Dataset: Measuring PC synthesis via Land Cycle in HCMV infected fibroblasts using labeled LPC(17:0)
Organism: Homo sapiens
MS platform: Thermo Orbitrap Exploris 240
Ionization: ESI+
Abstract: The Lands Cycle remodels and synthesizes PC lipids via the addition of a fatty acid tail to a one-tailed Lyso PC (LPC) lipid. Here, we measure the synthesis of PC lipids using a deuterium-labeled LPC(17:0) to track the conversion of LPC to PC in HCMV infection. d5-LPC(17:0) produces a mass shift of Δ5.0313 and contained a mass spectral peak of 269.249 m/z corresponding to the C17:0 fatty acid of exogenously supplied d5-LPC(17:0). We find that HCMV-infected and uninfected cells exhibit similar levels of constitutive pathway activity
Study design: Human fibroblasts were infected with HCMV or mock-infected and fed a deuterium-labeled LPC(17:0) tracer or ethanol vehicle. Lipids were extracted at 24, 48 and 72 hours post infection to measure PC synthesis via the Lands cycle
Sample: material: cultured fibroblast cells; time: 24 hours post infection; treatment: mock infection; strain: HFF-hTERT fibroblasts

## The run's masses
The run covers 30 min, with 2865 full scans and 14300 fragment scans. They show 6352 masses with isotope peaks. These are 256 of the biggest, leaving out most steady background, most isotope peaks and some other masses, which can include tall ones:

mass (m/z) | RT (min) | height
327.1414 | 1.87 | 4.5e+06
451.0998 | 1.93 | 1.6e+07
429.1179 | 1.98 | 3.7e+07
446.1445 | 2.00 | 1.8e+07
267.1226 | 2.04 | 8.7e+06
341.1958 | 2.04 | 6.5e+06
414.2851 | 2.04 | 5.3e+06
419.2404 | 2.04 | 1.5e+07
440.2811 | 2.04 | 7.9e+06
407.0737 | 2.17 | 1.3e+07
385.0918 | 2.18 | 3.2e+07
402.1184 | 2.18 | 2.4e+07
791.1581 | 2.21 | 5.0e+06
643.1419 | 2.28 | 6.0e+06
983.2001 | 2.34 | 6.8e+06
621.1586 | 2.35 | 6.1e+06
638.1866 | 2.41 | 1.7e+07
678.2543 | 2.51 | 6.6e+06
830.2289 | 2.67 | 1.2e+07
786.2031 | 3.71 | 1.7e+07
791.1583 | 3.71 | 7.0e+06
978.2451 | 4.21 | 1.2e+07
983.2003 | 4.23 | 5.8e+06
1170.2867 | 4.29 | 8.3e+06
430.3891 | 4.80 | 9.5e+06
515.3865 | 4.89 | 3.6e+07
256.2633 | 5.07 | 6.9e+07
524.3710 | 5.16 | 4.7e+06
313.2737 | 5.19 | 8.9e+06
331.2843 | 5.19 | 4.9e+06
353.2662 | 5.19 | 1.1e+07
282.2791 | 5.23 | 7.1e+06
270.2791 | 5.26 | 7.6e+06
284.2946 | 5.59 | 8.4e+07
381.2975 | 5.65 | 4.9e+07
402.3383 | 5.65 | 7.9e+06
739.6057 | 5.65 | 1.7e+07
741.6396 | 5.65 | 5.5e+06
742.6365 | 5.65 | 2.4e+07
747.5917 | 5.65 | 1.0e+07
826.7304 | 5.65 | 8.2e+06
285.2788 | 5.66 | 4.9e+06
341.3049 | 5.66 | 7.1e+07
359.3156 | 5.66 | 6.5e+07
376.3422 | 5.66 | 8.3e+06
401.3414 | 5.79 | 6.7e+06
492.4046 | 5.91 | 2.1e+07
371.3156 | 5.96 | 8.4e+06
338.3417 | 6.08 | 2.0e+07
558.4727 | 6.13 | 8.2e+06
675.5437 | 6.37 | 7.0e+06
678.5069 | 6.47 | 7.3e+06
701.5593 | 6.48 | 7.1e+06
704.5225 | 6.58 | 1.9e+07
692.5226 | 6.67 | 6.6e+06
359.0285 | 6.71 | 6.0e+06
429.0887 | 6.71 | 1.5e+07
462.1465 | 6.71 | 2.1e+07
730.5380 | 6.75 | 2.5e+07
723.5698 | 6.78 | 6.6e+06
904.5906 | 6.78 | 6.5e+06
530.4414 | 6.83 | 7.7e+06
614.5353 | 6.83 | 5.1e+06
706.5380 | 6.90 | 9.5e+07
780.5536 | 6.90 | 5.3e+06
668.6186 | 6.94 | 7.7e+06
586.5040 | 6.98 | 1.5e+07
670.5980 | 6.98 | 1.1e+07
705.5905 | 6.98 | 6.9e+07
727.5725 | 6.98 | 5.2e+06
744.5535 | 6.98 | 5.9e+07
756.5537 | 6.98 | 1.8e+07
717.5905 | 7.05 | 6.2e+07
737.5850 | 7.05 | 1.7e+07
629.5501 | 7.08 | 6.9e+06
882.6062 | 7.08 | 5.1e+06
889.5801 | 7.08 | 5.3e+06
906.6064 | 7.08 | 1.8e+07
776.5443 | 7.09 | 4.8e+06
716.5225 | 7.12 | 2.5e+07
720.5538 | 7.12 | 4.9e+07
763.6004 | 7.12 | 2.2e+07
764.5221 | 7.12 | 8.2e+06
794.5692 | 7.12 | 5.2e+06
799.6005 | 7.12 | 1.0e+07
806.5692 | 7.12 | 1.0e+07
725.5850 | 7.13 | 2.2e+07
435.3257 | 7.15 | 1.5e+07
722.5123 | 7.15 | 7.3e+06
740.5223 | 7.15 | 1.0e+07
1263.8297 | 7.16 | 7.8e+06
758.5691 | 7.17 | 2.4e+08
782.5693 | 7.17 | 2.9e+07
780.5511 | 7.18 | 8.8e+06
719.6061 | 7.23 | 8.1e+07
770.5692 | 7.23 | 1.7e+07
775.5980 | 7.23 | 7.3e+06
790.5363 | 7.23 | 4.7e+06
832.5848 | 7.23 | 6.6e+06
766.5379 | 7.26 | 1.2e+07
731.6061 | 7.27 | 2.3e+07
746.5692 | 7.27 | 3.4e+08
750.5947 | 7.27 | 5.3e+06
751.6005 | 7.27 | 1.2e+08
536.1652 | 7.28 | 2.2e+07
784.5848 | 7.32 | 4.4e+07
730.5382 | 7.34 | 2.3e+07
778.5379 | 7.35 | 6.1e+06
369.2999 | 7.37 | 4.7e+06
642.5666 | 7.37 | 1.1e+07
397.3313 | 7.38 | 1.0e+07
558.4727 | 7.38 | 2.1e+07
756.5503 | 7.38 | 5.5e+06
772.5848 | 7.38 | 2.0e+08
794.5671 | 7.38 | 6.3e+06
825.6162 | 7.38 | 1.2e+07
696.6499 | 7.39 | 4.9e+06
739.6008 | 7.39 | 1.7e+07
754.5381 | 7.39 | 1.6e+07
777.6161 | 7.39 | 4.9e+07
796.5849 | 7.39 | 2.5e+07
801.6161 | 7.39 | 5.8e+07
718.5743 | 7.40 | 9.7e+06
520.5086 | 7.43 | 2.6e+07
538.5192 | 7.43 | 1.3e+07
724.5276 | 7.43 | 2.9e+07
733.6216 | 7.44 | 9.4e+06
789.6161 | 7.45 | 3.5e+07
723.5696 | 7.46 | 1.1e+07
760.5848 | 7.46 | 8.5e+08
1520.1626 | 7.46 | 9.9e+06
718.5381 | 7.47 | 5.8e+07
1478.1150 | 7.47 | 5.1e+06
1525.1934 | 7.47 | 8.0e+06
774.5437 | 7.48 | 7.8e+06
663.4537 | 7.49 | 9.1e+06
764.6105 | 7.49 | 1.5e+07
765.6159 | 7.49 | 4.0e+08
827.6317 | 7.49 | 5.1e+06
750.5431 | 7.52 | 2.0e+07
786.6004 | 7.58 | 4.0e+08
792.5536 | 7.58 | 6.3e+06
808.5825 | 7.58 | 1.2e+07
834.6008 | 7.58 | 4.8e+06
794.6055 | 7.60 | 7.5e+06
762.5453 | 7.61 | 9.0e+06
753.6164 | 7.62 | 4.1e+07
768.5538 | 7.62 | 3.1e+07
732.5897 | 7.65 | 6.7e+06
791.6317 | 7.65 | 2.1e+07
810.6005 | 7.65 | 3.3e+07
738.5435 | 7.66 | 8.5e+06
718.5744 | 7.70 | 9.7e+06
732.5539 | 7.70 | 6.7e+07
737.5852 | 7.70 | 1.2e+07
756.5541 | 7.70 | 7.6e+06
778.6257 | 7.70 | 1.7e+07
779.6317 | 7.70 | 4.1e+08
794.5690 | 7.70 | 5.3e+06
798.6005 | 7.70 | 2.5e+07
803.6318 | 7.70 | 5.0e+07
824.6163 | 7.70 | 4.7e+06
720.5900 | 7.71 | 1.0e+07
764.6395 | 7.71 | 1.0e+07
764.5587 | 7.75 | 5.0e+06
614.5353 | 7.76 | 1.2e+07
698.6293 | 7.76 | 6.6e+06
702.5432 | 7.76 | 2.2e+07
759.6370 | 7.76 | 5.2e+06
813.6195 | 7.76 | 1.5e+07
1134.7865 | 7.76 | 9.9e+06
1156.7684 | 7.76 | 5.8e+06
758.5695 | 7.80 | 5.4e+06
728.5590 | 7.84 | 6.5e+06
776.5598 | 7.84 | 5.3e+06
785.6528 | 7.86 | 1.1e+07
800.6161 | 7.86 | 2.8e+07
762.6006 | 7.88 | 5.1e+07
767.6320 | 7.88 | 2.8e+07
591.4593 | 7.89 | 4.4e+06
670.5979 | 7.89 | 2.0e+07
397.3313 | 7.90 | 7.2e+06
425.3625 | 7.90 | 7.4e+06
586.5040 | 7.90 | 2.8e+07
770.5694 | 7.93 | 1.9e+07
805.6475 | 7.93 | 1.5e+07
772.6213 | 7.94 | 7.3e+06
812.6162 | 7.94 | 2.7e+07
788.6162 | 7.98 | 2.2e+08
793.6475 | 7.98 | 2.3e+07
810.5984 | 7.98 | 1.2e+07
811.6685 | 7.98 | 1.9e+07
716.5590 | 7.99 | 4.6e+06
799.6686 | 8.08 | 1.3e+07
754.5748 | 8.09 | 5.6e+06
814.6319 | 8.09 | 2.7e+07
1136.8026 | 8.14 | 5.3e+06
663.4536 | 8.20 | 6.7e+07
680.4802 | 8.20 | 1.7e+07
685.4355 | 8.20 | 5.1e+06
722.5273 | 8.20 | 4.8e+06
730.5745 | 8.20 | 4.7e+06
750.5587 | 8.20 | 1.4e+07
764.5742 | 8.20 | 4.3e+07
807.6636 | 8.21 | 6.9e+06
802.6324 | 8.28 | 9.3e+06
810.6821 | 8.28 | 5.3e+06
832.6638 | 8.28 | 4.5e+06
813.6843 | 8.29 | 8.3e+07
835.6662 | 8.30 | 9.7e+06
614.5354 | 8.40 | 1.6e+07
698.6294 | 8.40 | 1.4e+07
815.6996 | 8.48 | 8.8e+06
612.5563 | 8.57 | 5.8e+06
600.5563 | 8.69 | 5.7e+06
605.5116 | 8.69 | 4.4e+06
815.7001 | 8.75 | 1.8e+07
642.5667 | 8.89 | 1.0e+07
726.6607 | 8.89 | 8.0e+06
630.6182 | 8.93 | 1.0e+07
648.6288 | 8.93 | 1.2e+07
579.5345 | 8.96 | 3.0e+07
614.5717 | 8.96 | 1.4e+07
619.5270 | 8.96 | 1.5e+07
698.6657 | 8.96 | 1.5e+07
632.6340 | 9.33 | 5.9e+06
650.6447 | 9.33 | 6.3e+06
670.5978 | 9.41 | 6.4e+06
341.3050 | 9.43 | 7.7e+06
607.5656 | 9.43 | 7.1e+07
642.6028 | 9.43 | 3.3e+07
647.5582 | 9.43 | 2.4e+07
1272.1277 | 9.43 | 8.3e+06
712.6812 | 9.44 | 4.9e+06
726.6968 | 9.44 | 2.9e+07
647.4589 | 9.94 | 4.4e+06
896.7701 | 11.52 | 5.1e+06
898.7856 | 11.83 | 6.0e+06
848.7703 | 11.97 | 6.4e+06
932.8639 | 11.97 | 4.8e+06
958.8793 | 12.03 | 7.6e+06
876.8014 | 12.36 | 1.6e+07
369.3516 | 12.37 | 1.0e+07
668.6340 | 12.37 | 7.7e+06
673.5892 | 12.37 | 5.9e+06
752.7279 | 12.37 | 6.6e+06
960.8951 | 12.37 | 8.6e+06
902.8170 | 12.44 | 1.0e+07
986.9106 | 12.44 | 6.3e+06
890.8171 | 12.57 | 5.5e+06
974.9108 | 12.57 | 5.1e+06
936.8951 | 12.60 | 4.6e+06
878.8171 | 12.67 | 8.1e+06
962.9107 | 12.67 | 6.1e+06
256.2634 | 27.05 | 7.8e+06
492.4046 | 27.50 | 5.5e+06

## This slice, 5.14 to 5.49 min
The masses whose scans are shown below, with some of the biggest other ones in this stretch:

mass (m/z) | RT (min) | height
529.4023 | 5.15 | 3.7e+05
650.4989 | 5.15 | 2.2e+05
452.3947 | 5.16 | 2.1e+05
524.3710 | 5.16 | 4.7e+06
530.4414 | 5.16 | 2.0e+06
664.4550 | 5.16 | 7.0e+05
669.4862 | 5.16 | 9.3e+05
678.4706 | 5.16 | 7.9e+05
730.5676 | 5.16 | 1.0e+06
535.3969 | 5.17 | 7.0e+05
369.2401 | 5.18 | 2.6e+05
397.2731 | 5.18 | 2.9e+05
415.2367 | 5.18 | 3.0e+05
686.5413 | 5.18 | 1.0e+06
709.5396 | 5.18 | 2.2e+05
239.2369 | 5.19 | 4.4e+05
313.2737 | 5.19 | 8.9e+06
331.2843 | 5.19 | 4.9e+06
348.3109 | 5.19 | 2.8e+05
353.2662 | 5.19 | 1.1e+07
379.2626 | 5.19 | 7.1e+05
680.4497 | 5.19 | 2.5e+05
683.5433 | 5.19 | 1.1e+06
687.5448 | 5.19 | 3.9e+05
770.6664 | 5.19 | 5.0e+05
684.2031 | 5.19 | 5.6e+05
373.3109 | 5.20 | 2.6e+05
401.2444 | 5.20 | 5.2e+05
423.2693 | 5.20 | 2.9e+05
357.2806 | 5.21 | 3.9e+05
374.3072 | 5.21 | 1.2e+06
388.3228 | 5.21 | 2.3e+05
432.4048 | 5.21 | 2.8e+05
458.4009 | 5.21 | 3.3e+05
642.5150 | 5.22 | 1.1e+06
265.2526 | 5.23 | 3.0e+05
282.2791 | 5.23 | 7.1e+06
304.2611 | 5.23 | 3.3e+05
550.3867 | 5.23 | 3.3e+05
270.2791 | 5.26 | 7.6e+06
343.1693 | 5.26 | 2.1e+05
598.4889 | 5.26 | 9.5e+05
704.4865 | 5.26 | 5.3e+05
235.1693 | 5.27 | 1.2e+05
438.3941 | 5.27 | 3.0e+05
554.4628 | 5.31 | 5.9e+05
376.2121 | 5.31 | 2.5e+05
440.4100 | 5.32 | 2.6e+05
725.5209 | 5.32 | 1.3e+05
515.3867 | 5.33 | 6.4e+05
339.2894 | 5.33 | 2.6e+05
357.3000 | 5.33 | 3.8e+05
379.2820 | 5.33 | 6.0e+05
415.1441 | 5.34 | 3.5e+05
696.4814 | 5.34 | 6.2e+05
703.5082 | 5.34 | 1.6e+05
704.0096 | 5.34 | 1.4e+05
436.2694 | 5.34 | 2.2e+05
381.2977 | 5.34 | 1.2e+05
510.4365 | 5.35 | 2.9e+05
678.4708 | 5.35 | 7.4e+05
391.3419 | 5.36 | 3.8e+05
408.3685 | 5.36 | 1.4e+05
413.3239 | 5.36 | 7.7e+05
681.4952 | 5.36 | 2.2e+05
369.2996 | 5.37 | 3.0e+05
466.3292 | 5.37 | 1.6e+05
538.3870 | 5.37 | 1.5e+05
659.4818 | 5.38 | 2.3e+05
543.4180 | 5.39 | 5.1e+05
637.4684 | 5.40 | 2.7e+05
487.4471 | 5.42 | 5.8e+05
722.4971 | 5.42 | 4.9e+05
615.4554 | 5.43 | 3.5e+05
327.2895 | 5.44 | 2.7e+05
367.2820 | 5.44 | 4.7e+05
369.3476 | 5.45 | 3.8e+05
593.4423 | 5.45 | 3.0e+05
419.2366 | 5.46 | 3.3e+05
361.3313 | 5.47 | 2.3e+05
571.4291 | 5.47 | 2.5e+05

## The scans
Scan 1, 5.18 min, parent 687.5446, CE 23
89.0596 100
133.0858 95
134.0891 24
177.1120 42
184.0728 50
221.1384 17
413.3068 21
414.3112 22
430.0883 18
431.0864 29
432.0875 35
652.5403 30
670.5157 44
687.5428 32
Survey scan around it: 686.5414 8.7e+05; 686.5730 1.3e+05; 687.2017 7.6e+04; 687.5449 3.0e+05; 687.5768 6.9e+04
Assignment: No formula scored well. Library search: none.

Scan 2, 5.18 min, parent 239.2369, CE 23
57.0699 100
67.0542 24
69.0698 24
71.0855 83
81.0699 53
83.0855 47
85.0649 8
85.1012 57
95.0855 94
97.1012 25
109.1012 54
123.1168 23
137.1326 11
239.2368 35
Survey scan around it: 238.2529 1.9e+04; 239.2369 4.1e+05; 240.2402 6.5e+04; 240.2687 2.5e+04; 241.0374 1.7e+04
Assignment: The ion is C16H31O+. Confidence 1.00. Likely class: Fatty Acyls.
Annotated peaks:
239.2368: C16H31O+ precursor
137.1326: C10H17+
123.1168: C9H15+
109.1012: C8H13+
97.1012: C7H13+
95.0855: C7H11+
85.1012: C6H13+
85.0649: C5H9O+
83.0855: C6H11+
81.0699: C6H9+
71.0855: C5H11+
69.0698: C5H9+
67.0542: C5H7+
57.0699: C4H9+

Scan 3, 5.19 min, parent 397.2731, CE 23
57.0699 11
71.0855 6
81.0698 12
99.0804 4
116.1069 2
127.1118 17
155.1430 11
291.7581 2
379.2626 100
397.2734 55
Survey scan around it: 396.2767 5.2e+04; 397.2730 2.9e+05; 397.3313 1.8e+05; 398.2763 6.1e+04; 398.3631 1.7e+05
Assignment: Precursor ion composition C26H37O3+; no structure assigned.
Annotated peaks:
397.2734: C26H37O3+ precursor
379.2626: C26H35O2+ (loss of H2O)
155.1430: C10H19O+
127.1118: C8H15O+
81.0698: C6H9+
71.0855: C5H11+
57.0699: C4H9+

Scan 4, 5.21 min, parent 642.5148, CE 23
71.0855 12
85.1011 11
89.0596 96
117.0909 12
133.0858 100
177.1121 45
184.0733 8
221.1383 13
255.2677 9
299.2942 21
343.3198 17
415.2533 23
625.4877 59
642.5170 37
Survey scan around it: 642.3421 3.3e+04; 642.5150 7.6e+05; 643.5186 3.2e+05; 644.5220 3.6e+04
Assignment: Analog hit: Polidocanol | CCCCCCCCCCCCOCCOCCOCCOCCOCCOCCOCCOCCOCCO | [M+NH4]+ | delta +42.0470 | +C3H6. Ion C33H72NO10+, neutral C33H68O10. Suggests C3H6 more (longer chain). The formula is firmer than the structure.
Annotated peaks:
642.5170: C33H72NO10+ precursor
625.4877: C33H69O10+ (loss of NH3)
415.2533: C18H39O10+
343.3198: C21H43O3+
299.2942: C19H39O2+
255.2677: C17H35O+
221.1383: C10H21O5+
177.1121: C8H17O4+
133.0858: C6H13O3+
117.0909: C6H13O2+
89.0596: C4H9O2+
85.1011: C6H13+
71.0855: C5H11+

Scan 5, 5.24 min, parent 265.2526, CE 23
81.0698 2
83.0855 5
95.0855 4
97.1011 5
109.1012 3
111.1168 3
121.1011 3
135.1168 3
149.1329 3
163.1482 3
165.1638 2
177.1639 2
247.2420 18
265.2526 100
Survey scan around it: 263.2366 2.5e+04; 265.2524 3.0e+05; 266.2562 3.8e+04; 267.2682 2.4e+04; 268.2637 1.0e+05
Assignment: The ion is C18H33O+. Confidence 1.00. Likely class: Fatty Acyls.
Annotated peaks:
265.2526: C18H33O+ precursor
247.2420: C18H31+ (loss of H2O)
177.1639: C13H21+ (loss of C5H12O)
165.1638: C12H21+
163.1482: C12H19+
149.1329: C11H17+
135.1168: C10H15+
121.1011: C9H13+
111.1168: C8H15+
109.1012: C8H13+
97.1011: C7H13+
95.0855: C7H11+
83.0855: C6H11+
81.0698: C6H9+

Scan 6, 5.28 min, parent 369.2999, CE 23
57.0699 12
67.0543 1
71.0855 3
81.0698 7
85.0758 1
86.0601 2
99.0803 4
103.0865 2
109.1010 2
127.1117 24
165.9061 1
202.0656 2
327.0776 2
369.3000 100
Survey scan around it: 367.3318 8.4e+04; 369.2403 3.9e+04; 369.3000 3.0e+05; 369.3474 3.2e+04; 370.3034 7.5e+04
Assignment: Tentative composition C22H41O4+.
Annotated peaks:
369.3000: C22H41O4+ precursor
127.1117: C8H15O+
109.1010: C8H13+
99.0803: C6H11O+
81.0698: C6H9+
71.0855: C5H11+
67.0543: C5H7+
57.0699: C4H9+

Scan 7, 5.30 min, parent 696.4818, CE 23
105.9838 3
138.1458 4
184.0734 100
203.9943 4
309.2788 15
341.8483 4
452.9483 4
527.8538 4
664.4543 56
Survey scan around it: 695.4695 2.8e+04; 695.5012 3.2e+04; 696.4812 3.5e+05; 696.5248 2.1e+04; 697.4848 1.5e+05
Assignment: Mass differences fit CH4O to 664.4543. Ranked ion formulas (unconfirmed): C35H71NO10P+, score 0.49. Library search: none.

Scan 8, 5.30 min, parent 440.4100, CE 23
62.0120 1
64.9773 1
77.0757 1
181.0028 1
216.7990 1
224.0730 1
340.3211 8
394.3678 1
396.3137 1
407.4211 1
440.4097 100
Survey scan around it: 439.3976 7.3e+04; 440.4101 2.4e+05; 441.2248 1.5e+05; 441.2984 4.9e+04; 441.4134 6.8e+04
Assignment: Tentative composition C27H54NO3+. A better scan would help confirm this.

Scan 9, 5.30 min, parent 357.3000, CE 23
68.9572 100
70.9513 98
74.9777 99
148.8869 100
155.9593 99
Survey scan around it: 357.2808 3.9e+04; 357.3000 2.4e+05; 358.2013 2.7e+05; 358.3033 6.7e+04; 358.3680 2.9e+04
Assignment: Tentative composition C21H41O4+. A better scan would help confirm this.

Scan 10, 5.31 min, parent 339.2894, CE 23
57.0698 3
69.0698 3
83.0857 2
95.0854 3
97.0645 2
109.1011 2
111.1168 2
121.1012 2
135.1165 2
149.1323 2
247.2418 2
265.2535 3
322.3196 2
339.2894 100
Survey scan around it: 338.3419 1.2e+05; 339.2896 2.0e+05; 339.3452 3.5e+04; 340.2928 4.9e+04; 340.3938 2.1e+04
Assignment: Likely formula C21H40O4 ([M+H-H2O]+, ion C21H39O3+). Confidence 0.75.
Annotated peaks:
339.2894: C21H39O3+ precursor
247.2418: C18H31+ (loss of C3H8O3)
149.1323: C11H17+
135.1165: C10H15+
121.1012: C9H13+
111.1168: C8H15+
109.1011: C8H13+
97.0645: C6H9O+
95.0854: C7H11+
83.0857: C6H11+
69.0698: C5H9+
57.0698: C4H9+

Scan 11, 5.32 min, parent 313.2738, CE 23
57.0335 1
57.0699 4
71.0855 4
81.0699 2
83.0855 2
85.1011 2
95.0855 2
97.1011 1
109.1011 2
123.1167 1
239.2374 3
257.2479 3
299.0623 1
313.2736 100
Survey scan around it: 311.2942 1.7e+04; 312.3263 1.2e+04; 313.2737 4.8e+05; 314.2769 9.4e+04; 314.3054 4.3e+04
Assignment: Likely the lipid MG 16:0 (C19H38O4, [M+H-H2O]+). Confidence 0.89.
Annotated peaks:
313.2736: C19H37O3+ precursor
257.2479: C16H33O2+ (loss of C3H4O)
239.2374: C16H31O+ (loss of C3H6O2)
123.1167: C9H15+
109.1011: C8H13+
97.1011: C7H13+
95.0855: C7H11+
85.1011: C6H13+
83.0855: C6H11+
81.0699: C6H9+
71.0855: C5H11+
57.0699: C4H9+
57.0335: C3H5O+

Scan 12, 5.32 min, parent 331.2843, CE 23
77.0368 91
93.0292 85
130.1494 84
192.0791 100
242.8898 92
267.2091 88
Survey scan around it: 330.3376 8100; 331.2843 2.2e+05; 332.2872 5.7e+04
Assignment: Tentative composition C19H39O4+. A better scan would help confirm this. Some main peaks are unassigned, so the spectrum may be mixed.

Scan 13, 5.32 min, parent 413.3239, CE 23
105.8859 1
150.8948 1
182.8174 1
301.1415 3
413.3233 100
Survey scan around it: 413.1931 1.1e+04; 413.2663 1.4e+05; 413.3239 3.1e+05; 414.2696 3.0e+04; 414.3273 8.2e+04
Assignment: The ion is C22H46NaO5+. Another ion of the same compound would help confirm this.

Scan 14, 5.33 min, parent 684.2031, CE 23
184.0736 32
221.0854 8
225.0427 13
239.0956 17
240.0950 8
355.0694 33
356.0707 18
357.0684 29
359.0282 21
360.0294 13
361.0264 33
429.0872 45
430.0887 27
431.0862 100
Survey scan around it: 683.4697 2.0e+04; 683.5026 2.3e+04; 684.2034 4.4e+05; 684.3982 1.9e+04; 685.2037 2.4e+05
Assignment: Likely siloxane background ion. A better scan would help confirm this. Confidence 0.93.

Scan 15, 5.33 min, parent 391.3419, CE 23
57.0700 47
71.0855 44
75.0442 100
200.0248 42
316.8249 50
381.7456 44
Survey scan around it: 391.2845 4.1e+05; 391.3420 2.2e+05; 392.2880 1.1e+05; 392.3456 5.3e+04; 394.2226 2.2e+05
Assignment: Comes out with scan 13, and the two masses fit one molecule, C22H46O5, as [M+Na]+ there and [M+H]+ here. So this ion is probably C22H47O5+.
Annotated peaks:
75.0442: C3H7O2+
71.0855: C5H11+
57.0700: C4H9+
Candidates for C22H46O5 [M+H]+, with the chance of each:
1-(2-hydroxy-3-octoxypropoxy)-3-octoxypropan-2-ol, CCCCCCCCOCC(O)COCC(O)COCCCCCCCC 0.12
2-[(2S)-3-hydroxy-2-octoxypropoxy]-3-octoxypropan-1-ol, CCCCCCCCOCC(CO)OCC(CO)OCCCCCCCC 0.04
none of these 0.84

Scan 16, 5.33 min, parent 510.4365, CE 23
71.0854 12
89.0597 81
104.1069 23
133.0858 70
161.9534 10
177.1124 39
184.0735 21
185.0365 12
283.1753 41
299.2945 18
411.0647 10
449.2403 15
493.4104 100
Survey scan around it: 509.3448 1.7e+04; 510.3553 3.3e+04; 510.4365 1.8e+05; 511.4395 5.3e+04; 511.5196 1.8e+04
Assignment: The ion is C27H60NO7+. Confidence 0.99. Likely class: Organooxygen compounds.
Annotated peaks:
493.4104: C27H57O7+ (loss of NH3)
283.1753: C12H27O7+
71.0854: C5H11+

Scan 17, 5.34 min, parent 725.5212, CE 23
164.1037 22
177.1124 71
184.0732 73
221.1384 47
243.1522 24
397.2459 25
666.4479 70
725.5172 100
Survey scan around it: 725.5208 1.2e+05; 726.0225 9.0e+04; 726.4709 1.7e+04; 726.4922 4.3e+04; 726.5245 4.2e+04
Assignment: Tentative composition C38H75N2NaO7P+. Another ion of the same compound would help confirm this. Confidence 0.70.
Annotated peaks:
725.5172: C38H75N2NaO7P+ precursor
666.4479: C35H66NNaO7P+ (loss of C3H9N)
164.1037: C8H15NNaO+

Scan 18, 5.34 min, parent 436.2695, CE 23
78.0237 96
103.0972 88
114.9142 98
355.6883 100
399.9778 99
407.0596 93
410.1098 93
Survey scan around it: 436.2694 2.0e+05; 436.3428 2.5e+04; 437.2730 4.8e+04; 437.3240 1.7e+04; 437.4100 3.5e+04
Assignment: Tentative composition C24H38NO6+. A better scan would help confirm this.

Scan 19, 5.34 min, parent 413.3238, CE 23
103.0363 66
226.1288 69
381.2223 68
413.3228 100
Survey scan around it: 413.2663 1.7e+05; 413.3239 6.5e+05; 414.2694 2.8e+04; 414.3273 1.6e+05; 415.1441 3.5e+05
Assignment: Tentative composition C22H46NaO5+. Another ion of the same compound would help confirm this.

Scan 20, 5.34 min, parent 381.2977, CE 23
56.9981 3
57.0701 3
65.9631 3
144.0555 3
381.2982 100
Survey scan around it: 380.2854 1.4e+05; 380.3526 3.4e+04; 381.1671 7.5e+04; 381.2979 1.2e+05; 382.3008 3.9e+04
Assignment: Tentative composition C21H42NaO4+. Another ion of the same compound would help confirm this. Confidence 0.75. The spectrum may be mixed.
Annotated peaks:
381.2982: C21H42NaO4+ precursor
57.0701: C4H9+
56.9981: C2HO2+

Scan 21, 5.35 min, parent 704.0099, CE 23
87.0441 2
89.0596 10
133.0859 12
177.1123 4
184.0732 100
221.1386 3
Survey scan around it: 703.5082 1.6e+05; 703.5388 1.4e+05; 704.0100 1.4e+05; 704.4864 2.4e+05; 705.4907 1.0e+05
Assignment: No formula scored well. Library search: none. The spectrum may be mixed.

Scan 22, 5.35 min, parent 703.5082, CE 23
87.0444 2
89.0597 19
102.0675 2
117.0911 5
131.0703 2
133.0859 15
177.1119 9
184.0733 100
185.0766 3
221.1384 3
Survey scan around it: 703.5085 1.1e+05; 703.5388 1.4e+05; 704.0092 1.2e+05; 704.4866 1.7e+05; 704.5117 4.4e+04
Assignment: No formula scored well. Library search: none. The spectrum may be mixed.

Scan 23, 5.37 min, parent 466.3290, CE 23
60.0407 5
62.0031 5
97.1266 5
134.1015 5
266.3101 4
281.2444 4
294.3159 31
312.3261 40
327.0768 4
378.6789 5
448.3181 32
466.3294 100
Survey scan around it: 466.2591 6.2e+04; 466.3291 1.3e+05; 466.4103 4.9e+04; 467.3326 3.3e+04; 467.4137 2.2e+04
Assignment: Likely formula C23H48NO6P ([M+H]+, ion C23H49NO6P+). Confidence 0.93. Likely class: Glycerophospholipids.
Annotated peaks:
466.3294: C23H49NO6P+ precursor
448.3181: C23H47NO5P+ (loss of H2O)
312.3261: C20H42NO+
294.3159: C20H40N+
62.0031: C4N+

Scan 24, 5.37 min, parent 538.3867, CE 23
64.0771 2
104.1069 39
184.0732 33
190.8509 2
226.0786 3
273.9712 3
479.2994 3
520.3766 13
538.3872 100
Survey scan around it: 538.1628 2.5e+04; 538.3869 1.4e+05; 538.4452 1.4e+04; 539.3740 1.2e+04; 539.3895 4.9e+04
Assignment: Level 3: LPC 19:0 | C27H56NO7P | [M+H]+.
Annotated peaks:
538.3872: C27H57NO7P+ precursor
520.3766: C27H55NO6P+ (loss of H2O)
184.0732: C5H15NO4P+
104.1069: C5H14NO+

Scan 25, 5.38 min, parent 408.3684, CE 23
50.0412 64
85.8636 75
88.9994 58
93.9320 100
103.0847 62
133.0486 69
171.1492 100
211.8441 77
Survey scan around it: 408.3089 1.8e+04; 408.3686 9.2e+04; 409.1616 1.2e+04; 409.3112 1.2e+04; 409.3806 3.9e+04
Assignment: Elutes with scan 13, and the two masses fit one molecule, C22H46O5, as [M+Na]+ there and [M+NH4]+ here. So this ion is probably C22H50NO5+.

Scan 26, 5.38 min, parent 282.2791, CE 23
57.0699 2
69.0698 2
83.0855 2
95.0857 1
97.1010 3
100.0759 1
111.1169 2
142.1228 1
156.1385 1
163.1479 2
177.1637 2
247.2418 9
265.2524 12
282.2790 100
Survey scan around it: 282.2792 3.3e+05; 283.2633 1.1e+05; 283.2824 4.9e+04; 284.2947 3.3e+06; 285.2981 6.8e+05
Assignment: [M+H]+ of C18H35NO. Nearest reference: FA 18:1 amide; the fit is partial. Class: fatty acid amide.
Annotated peaks:
282.2790: C18H36NO+ precursor
265.2524: C18H33O+ (loss of NH3)
247.2418: C18H31+ (loss of H2O + NH3)
156.1385: C9H18NO+
142.1228: C8H16NO+
111.1169: C8H15+
100.0759: C5H10NO+
97.1010: C7H13+
95.0857: C7H11+
83.0855: C6H11+

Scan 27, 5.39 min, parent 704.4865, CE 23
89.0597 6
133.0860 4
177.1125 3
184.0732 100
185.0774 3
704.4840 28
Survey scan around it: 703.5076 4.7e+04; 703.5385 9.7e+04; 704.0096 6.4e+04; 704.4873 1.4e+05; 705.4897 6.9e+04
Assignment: Tentative composition C37H71NO9P+. A better scan would help confirm this. Confidence 0.72.
Annotated peaks:
704.4840: C37H71NO9P+ precursor
184.0732: C5H15NO4P+

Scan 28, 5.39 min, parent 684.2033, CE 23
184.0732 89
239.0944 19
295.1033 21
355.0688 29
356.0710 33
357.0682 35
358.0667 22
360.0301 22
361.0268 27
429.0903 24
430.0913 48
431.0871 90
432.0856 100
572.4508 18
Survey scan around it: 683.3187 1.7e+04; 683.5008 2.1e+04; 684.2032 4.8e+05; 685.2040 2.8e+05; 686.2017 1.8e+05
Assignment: Likely siloxane background ion. A better scan would help confirm this. Confidence 0.93.

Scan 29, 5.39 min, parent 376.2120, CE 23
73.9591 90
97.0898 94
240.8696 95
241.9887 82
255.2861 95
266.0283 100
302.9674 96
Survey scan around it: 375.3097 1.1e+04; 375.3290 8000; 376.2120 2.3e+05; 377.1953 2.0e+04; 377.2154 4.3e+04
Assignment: Tentative composition C21H30NO5+. Another ion of the same compound would help confirm this. Some main peaks are unassigned, so the spectrum may be mixed.

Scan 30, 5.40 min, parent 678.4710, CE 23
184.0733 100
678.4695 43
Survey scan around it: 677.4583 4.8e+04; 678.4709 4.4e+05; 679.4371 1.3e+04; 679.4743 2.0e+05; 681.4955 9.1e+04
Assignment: Tentative composition C35H69NO9P+. A better scan would help confirm this. Confidence 0.82.
Annotated peaks:
678.4695: C35H69NO9P+ precursor
184.0733: C5H15NO4P+

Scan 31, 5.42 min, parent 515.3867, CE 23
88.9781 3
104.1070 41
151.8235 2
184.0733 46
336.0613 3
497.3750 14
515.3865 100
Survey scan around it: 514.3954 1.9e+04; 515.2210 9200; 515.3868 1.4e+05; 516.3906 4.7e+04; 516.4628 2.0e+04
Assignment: Mass differences fit H2O to 497.3750. No formula scored well. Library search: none.

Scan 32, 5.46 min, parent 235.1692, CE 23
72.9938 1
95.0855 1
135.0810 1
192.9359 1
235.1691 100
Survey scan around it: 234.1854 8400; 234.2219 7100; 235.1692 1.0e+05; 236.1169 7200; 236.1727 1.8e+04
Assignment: The ion is C15H23O2+. Possibly formed in the source. Confidence 0.99.
Annotated peaks:
235.1691: C15H23O2+ precursor
135.0810: C9H11O+
95.0855: C7H11+

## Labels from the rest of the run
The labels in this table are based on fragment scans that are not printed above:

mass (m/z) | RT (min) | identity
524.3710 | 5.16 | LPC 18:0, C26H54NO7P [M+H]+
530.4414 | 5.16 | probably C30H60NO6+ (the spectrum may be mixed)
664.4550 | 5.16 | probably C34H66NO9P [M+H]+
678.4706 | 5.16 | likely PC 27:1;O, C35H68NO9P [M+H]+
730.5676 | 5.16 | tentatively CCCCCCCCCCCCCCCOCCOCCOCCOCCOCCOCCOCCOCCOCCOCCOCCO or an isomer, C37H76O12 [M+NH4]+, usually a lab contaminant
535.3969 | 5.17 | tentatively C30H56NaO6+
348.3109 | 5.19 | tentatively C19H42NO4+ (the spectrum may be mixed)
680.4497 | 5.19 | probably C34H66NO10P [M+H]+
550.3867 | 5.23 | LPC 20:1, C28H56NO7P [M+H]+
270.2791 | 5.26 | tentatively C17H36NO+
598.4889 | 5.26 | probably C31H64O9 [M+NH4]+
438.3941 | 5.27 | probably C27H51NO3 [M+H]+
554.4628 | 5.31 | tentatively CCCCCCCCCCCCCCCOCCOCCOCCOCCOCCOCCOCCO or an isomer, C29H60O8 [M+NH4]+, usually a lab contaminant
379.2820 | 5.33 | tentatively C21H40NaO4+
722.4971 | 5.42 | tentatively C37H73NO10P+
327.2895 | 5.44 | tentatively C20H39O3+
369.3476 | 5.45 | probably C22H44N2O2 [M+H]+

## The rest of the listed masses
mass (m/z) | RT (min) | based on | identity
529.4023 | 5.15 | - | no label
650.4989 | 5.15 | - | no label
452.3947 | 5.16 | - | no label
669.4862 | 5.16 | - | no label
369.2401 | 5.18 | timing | probably [M+K]+ of the molecule that gives 331.2843 (tentatively C19H38O4)
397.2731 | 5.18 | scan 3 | C26H37O3+
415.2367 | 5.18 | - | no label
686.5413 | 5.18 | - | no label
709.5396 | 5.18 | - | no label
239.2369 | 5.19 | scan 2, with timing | C16H31O+, probably an in-source fragment of the molecule that gives 313.2737 (likely MG 16:0)
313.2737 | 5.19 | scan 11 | likely MG 16:0, C19H38O4 [M+H-H2O]+
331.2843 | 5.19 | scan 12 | tentatively C19H39O4+ (the spectrum may be mixed), which with 353.2662 and 369.2401 fits [M+H]+ of C19H38O4
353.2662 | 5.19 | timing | probably [M+Na]+ of the molecule that gives 331.2843 (tentatively C19H38O4)
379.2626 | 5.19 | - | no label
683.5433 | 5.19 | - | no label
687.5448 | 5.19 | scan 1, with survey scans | probably an isotope peak of 686.5413
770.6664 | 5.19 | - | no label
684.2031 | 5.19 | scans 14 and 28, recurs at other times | probably a siloxane background ion (perhaps background, or a peak's tail)
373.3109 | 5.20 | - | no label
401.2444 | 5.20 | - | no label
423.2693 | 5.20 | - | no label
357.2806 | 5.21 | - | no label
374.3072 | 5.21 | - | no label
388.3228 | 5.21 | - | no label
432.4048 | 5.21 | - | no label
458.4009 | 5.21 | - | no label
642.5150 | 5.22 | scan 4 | probably C33H68O10 [M+NH4]+
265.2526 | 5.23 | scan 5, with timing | probably [M+H-NH3]+ of the molecule that gives 282.2791 (tentatively FA 18:1 amide or an isomer), usually a lab contaminant
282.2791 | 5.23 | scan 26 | tentatively FA 18:1 amide or an isomer, C18H35NO [M+H]+, usually a lab contaminant
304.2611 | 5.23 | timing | probably [M+Na]+ of the molecule that gives 282.2791 (tentatively FA 18:1 amide or an isomer), usually a lab contaminant
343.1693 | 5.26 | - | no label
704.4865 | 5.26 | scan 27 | tentatively C37H71NO9P+
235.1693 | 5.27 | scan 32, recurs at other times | C15H23O2+ (perhaps background, or a peak's tail)
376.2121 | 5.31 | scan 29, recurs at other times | tentatively C21H30NO5+ (the spectrum may be mixed) (perhaps background, or a peak's tail)
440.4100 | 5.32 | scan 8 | tentatively C27H54NO3+
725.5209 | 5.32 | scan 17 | tentatively C38H75N2NaO7P+
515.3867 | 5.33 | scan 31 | no label
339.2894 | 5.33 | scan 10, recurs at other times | probably C21H40O4 [M+H-H2O]+ (perhaps background, or a peak's tail)
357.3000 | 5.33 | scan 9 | tentatively C21H41O4+
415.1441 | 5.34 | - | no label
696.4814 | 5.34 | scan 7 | no label
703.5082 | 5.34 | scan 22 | no label
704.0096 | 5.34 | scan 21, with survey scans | probably an isotope peak of 703.5082
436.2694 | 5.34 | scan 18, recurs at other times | tentatively C24H38NO6+ (perhaps background, or a peak's tail)
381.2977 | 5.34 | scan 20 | tentatively C21H42NaO4+ (the spectrum may be mixed)
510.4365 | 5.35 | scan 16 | C27H60NO7+
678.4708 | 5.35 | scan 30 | tentatively C35H69NO9P+
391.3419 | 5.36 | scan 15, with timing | probably [M+H]+ of the molecule that gives 413.3239 (C22H46O5)
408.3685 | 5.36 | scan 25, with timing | probably [M+NH4]+ of the molecule that gives 413.3239 (C22H46O5)
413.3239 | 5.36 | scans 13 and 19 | probably C22H46NaO5+, which with 391.3419 and 408.3685 fits [M+Na]+ of C22H46O5
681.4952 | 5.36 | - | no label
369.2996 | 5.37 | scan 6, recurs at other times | tentatively C22H41O4+ (perhaps background, or a peak's tail)
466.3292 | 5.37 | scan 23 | probably C23H48NO6P [M+H]+
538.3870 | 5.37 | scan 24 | LPC 19:0, C27H56NO7P [M+H]+
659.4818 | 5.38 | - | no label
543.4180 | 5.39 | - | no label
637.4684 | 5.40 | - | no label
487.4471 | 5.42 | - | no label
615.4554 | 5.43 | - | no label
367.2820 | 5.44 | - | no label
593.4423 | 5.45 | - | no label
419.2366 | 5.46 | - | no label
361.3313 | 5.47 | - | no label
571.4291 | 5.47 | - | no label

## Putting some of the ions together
- At 5.19 min, 2 masses probably come from one molecule, likely MG 16:0 (C19H38O4): 313.2737 [M+H-H2O]+ and 239.2369 fragment.
- At 5.19 min, 3 masses probably come from one molecule, C19H38O4: 331.2843 [M+H]+, 353.2662 [M+Na]+ and 369.2401 [M+K]+.
- At 5.23 min, 3 masses probably come from one molecule, tentatively FA 18:1 amide or an isomer (C18H35NO), usually a lab contaminant: 282.2791 [M+H]+, 304.2611 [M+Na]+ and 265.2526 [M+H-NH3]+.
- At 5.36 min, 3 masses probably come from one molecule, C22H46O5: 413.3239 [M+Na]+, 391.3419 [M+H]+ and 408.3685 [M+NH4]+.